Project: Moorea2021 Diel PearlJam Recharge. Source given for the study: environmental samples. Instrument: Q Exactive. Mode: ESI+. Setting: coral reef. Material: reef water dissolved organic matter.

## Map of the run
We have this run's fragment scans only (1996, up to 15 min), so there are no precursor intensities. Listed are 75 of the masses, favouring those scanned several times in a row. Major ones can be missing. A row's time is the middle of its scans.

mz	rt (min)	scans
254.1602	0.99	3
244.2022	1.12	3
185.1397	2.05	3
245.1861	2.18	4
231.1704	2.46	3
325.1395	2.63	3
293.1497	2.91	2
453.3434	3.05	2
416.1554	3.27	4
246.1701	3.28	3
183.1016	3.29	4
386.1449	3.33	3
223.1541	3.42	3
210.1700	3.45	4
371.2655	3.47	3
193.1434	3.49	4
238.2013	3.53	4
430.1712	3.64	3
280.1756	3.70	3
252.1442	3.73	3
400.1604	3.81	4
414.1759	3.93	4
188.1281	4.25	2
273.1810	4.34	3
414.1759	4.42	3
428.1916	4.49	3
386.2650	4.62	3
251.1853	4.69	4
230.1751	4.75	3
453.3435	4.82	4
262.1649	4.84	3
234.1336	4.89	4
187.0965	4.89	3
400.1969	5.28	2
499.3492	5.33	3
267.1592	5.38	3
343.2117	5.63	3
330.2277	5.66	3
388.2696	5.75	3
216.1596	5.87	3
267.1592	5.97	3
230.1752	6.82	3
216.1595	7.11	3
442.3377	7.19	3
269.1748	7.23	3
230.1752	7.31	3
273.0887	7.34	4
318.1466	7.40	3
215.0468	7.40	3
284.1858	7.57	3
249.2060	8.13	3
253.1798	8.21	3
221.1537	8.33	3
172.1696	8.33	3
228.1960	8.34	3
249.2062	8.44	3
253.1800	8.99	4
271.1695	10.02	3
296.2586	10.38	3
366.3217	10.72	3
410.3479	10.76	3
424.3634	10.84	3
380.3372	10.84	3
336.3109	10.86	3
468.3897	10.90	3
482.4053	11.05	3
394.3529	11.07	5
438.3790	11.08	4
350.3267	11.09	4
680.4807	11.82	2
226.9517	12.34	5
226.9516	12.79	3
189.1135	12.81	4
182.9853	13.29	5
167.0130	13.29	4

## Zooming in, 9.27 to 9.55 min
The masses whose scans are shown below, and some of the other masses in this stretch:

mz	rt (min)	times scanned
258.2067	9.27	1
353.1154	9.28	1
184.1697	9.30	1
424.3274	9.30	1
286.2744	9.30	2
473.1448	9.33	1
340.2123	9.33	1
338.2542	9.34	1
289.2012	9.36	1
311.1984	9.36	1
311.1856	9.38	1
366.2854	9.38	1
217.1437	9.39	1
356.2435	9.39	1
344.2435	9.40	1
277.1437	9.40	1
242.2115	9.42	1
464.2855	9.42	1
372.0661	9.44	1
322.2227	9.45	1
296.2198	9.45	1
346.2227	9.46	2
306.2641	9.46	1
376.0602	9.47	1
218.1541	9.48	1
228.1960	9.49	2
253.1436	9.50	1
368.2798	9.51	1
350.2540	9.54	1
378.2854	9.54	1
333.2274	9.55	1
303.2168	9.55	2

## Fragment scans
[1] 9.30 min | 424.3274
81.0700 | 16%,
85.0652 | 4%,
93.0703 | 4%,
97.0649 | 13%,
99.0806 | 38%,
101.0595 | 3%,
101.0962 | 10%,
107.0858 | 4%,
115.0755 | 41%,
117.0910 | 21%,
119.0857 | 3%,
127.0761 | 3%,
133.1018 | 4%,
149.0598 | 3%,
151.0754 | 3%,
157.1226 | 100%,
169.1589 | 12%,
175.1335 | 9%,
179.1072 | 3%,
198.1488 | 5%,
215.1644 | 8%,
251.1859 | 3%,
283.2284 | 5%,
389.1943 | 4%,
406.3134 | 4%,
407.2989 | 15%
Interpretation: [M+NH4]+ of C21H42O7; a weak lead is C=CCOCC(C)OCC(C)OCC(C)OCC(C)OCC(C)OCC(C)O or something close to it. Likely class: Organooxygen compounds.
Ranked candidates for C21H42O7 [M+NH4]+:
  C=CCOCC(C)OCC(C)OCC(C)OCC(C)OCC(C)OCC(C)O 0.41
  something else 0.59
Peak assignments:
  81.0700 C6H9+
  85.0652 C5H9O+
  97.0649 C6H9O+
  99.0806 C6H11O+
  101.0962 C6H13O+
  107.0858 C8H11+
  115.0755 C6H11O2+
  117.0910 C6H13O2+
  157.1226 C9H17O2+
  169.1589 C11H21O+
  175.1335 C9H19O3+
  198.1488 C11H20NO2+
  215.1644 C12H23O3+

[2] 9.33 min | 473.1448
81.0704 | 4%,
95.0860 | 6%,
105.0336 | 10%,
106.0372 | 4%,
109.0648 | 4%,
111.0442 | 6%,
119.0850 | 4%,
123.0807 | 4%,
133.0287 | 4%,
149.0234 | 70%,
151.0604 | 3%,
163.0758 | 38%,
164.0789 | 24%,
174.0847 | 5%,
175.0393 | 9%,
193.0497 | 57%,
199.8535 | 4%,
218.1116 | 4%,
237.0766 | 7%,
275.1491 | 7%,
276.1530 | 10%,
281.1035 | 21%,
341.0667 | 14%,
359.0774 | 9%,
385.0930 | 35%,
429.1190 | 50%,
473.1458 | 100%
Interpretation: [M+H]+ of C24H24O10; a weak lead is O=C1OCCOCCOC(=O)c2ccc(cc2)C(=O)OCCOCCOC(=O)c2ccc1cc2 or something close to it. Likely class: Carboxylic acids and derivatives.
Ranked candidates for C24H24O10 [M+H]+:
  O=C1OCCOCCOC(=O)c2ccc(cc2)C(=O)OCCOCCOC(=O)c2ccc1cc2 0.26
  O=C1OCCOCCOC(=O)c2ccccc2C(=O)OCCOCCOC(=O)c2ccccc21 0.06
  something else 0.68
Peak assignments:
  81.0704 C6H9+
  95.0860 C7H11+
  105.0336 C7H5O+
  109.0648 C7H9O+
  111.0442 C6H7O2+
  119.0850 C9H11+
  123.0807 C8H11O+
  133.0287 C8H5O2+
  149.0234 C8H5O3+
  151.0604 C5H11O5+
  163.0758 C10H11O2+
  175.0393 C10H7O3+
  193.0497 C10H9O4+
  237.0766 C12H13O5+
  341.0667 C18H13O7+
  359.0774 C18H15O8+
  385.0930 C20H17O8+ loss of C4H8O2
  429.1190 C22H21O9+ loss of C2H4O
  473.1458 C24H25O10+ (precursor)

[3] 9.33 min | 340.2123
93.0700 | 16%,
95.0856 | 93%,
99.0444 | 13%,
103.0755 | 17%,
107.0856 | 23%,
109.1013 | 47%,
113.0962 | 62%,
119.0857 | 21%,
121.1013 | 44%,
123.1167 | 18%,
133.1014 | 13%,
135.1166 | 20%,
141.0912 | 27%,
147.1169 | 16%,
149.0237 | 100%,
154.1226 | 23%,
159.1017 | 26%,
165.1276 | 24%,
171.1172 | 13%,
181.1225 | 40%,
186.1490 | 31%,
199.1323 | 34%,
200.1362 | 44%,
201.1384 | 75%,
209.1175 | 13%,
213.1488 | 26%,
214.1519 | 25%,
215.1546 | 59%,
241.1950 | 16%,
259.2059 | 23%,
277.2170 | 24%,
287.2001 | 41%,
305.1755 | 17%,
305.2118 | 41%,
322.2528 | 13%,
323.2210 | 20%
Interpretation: Tentative composition C18H30NO5+.
Peak assignments:
  93.0700 C7H9+
  95.0856 C7H11+
  99.0444 C5H7O2+
  103.0755 C5H11O2+
  107.0856 C8H11+
  109.1013 C8H13+
  113.0962 C7H13O+
  119.0857 C9H11+
  121.1013 C9H13+
  123.1167 C9H15+
  133.1014 C10H13+
  135.1166 C10H15+
  141.0912 C8H13O2+
  147.1169 C11H15+
  149.0237 C8H5O3+
  154.1226 C9H16NO+
  159.1017 C8H15O3+
  165.1276 C11H17O+
  171.1172 C13H15+
  181.1225 C11H17O2+
  186.1490 C10H20NO2+
  199.1323 C11H19O3+
  209.1175 C12H17O3+
  213.1488 C12H21O3+
  305.1755 C18H25O4+ loss of H2O + NH3

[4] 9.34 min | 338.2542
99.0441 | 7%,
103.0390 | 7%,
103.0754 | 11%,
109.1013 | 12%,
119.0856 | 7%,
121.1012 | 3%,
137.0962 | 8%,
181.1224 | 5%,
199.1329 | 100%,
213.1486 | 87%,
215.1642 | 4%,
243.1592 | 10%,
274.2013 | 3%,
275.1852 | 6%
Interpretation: Likely formula C16H32O6 ([M+NH4]+, ion C16H36NO6+). Much of the strong signal is not assigned to this ion.

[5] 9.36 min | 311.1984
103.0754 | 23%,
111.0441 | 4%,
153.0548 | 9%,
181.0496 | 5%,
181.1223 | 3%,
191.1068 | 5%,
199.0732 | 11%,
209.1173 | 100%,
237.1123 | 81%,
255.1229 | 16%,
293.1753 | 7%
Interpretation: Small ions: 153.0548 C8H9O3+, 103.0754 C5H11O2+.

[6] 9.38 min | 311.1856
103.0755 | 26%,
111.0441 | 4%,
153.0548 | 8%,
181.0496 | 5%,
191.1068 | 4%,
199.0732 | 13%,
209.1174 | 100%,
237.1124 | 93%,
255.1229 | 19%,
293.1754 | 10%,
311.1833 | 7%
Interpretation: Likely formula C17H26O5 ([M+H]+, ion C17H27O5+).
Peak assignments:
  103.0755 C5H11O2+
  153.0548 C8H9O3+
  181.0496 C9H9O4+
  209.1174 C12H17O3+
  237.1124 C13H17O4+ loss of C4H10O
  255.1229 C13H19O5+ loss of C4H8
  293.1754 C17H25O4+ loss of H2O
  311.1833 C17H27O5+ (precursor)

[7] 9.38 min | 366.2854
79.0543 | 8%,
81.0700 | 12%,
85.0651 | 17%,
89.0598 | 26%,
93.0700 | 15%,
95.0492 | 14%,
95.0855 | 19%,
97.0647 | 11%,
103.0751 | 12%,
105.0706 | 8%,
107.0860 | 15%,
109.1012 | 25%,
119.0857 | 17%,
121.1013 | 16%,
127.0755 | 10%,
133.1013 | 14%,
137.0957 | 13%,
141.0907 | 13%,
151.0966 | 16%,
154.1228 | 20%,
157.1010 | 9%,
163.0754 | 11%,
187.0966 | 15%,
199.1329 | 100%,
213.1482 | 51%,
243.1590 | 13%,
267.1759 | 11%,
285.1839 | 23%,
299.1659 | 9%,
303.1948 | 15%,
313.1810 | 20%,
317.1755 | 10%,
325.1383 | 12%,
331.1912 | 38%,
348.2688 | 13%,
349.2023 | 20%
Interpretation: Tentative composition C18H40NO6+. This spectrum alone may not be enough to confirm it.
Peak assignments:
  79.0543 C6H7+
  81.0700 C6H9+
  85.0651 C5H9O+
  89.0598 C4H9O2+
  93.0700 C7H9+
  95.0492 C6H7O+
  95.0855 C7H11+
  97.0647 C6H9O+
  103.0751 C5H11O2+
  105.0706 C8H9+
  107.0860 C8H11+
  109.1012 C8H13+
  119.0857 C9H11+
  121.1013 C9H13+
  127.0755 C7H11O2+
  133.1013 C10H13+
  137.0957 C9H13O+
  141.0907 C8H13O2+
  151.0966 C6H15O4+
  154.1228 C9H16NO+
  157.1010 C12H13+
  163.0754 C10H11O2+
  187.0966 C9H15O4+
  199.1329 C11H19O3+

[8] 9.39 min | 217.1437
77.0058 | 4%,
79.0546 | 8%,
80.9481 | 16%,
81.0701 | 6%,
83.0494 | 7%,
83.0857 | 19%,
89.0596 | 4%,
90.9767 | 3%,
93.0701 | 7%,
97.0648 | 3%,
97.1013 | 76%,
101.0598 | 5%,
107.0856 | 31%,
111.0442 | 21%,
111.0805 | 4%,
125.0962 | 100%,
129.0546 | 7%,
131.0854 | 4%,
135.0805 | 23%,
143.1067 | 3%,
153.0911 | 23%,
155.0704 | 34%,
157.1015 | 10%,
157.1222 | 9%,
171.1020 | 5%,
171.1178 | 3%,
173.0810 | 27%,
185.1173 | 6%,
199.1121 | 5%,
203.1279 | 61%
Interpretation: Tentatively Dimethyl azelate, COC(=O)CCCCCCCC(=O)OC (C11H20O4, [M+H]+). Likely class: Fatty Acyls.
Ranked candidates for C11H20O4 [M+H]+:
  Dimethyl azelate, COC(=O)CCCCCCCC(=O)OC 0.69
  10-Methoxy-10-oxodecanoic acid, COC(=O)CCCCCCCCC(=O)O 0.04
  something else 0.27
Peak assignments:
  79.0546 C6H7+
  81.0701 C6H9+
  83.0494 C5H7O+
  83.0857 C6H11+
  93.0701 C7H9+
  97.1013 C7H13+
  101.0598 C5H9O2+
  107.0856 C8H11+
  111.0442 C6H7O2+
  125.0962 C8H13O+ loss of C3H8O3
  129.0546 C6H9O3+ loss of C5H12O
  135.0805 C9H11O+
  153.0911 C9H13O2+
  155.0704 C8H11O3+
  157.1222 C9H17O2+ loss of C2H4O2
  171.1020 C9H15O3+ loss of C2H6O
  173.0810 C8H13O4+ loss of C3H8
  185.1173 C10H17O3+ loss of CH4O
  203.1279 C10H19O4+ loss of CH2

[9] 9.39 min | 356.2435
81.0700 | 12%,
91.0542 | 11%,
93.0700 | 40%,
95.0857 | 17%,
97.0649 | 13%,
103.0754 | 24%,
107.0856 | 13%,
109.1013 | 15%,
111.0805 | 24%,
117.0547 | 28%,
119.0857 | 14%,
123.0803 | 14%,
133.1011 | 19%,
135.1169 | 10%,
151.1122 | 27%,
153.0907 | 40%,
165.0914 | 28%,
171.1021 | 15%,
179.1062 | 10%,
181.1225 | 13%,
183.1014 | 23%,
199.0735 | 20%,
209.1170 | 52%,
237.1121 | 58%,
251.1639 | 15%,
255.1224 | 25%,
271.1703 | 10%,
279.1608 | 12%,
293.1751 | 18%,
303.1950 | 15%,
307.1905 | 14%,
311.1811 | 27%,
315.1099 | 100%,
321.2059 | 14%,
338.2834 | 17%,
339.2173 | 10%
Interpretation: Tentative composition C19H34NO5+. This scan alone may not settle the call.
Peak assignments:
  81.0700 C6H9+
  91.0542 C7H7+
  93.0700 C7H9+
  95.0857 C7H11+
  97.0649 C6H9O+
  103.0754 C5H11O2+
  107.0856 C8H11+
  109.1013 C8H13+
  111.0805 C7H11O+
  117.0547 C5H9O3+
  119.0857 C9H11+
  123.0803 C8H11O+
  133.1011 C10H13+
  135.1169 C10H15+
  151.1122 C10H15O+
  153.0907 C9H13O2+
  165.0914 C10H13O2+
  171.1021 C9H15O3+
  179.1062 C11H15O2+
  181.1225 C11H17O2+
  183.1014 C10H15O3+
  209.1170 C12H17O3+
  251.1639 C15H23O3+
  255.1224 C13H19O5+
  271.1703 C18H23O2+
  293.1751 C17H25O4+
  303.1950 C19H27O3+ loss of 2 H2O + NH3
  307.1905 C18H27O4+
  321.2059 C19H29O4+ loss of H2O + NH3
  339.2173 C19H31O5+ loss of NH3

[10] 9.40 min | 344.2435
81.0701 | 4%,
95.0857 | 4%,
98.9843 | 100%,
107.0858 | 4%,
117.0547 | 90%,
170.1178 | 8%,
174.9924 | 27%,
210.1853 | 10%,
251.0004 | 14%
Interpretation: Tentative composition C18H34NO5+. This scan alone may not settle the call. Much of the strong signal is not assigned to this ion.

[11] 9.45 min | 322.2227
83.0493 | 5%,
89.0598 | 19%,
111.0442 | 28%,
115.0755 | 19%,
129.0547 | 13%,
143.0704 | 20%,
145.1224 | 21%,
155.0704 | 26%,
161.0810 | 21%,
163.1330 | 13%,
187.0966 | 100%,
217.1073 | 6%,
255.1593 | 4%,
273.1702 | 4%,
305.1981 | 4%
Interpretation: Ion formula C15H32NO6+; adduct and structure open.
Peak assignments:
  83.0493 C5H7O+
  89.0598 C4H9O2+
  111.0442 C6H7O2+
  115.0755 C6H11O2+
  129.0547 C6H9O3+
  143.0704 C7H11O3+
  145.1224 C8H17O2+
  155.0704 C8H11O3+
  161.0810 C7H13O4+
  163.1330 C8H19O3+

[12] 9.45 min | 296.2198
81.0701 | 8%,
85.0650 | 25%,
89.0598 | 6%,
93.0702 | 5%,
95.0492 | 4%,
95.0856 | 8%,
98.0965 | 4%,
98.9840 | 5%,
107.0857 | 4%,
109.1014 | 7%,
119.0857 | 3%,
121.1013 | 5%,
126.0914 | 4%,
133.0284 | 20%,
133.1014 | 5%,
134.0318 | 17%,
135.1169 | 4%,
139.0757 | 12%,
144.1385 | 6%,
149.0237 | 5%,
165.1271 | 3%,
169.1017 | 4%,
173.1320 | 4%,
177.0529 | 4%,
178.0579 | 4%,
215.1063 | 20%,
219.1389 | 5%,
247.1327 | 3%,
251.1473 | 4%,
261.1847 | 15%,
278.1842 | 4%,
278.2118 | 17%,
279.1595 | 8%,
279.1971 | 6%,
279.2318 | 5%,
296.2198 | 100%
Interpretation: Small ions: 144.1385 C8H18NO+, 98.0965 C6H12N+, 95.0856 C7H11+, 95.0492 C6H7O+, 93.0702 C7H9+, 89.0598 C4H9O2+, 85.0650 C5H9O+, 81.0701 C6H9+. Often a marker: 89.0598 (polyethylene glycol unit); isomers are possible.

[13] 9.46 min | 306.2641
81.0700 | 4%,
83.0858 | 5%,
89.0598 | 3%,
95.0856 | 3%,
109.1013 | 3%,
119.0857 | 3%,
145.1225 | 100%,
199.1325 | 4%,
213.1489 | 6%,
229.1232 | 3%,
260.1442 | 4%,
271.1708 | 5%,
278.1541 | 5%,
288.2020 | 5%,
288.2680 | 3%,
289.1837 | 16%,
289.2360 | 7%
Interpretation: Tentative composition C16H36NO4+. This scan alone may not settle the call.
Peak assignments:
  81.0700 C6H9+
  83.0858 C6H11+
  145.1225 C8H17O2+

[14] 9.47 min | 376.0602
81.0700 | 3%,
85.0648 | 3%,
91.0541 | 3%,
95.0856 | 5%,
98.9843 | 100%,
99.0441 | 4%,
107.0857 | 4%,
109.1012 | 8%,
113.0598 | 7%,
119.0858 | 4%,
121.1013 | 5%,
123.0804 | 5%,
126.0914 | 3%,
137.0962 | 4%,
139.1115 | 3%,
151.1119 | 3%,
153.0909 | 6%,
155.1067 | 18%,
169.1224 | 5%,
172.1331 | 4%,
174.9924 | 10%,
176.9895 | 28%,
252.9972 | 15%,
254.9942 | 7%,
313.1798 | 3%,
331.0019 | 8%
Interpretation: Small ions: 169.1224 C10H17O2+, 155.1067 C9H15O2+, 113.0598 C6H9O2+, 109.1012 C8H13+.

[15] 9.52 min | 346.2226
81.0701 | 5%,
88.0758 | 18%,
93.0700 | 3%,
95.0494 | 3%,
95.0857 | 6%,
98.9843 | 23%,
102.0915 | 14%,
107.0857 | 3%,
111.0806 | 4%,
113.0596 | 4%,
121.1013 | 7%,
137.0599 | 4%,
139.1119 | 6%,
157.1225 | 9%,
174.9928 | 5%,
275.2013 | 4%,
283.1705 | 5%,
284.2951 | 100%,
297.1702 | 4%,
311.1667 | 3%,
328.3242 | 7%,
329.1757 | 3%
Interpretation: Ion formula C17H32NO6+; adduct and structure open. This scan alone may not settle the call.

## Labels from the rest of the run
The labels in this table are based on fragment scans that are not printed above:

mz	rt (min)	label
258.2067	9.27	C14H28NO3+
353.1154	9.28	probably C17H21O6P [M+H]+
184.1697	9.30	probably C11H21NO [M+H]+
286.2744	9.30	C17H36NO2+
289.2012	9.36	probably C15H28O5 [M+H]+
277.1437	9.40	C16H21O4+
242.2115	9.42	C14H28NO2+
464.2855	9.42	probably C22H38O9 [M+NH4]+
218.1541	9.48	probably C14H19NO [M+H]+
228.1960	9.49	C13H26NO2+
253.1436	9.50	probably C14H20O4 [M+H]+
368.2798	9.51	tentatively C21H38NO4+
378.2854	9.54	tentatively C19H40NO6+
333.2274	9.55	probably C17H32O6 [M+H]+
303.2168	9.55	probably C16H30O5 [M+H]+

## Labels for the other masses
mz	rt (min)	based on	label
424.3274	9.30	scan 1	tentatively C=CCOCC(C)OCC(C)OCC(C)OCC(C)OCC(C)OCC(C)O or an isomer, C21H42O7 [M+NH4]+, usually a lab contaminant
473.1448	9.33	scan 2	tentatively O=C1OCCOCCOC(=O)c2ccc(cc2)C(=O)OCCOCCOC(=O)c2ccc1cc2 or an isomer, C24H24O10 [M+H]+, usually a lab contaminant
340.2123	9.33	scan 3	tentatively C18H30NO5+
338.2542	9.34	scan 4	probably C16H32O6 [M+NH4]+ (the spectrum may be mixed)
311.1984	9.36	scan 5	unknown
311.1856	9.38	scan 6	probably C17H26O5 [M+H]+
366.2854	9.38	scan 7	tentatively C18H40NO6+
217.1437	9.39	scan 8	tentatively Dimethyl azelate, C11H20O4 [M+H]+
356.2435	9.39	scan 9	tentatively C19H34NO5+
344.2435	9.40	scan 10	tentatively C18H34NO5+ (the spectrum may be mixed)
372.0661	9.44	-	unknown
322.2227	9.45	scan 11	C15H32NO6+
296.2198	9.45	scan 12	unknown
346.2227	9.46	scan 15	probably C17H32NO6+
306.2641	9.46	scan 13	tentatively C16H36NO4+
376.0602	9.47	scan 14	unknown
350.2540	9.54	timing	probably [M+NH4]+ of the molecule that gives 333.2274 (C17H32O6)

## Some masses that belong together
- At 9.55 min, 2 masses probably come from one molecule, C17H32O6: 333.2274 [M+H]+ and 350.2540 [M+NH4]+.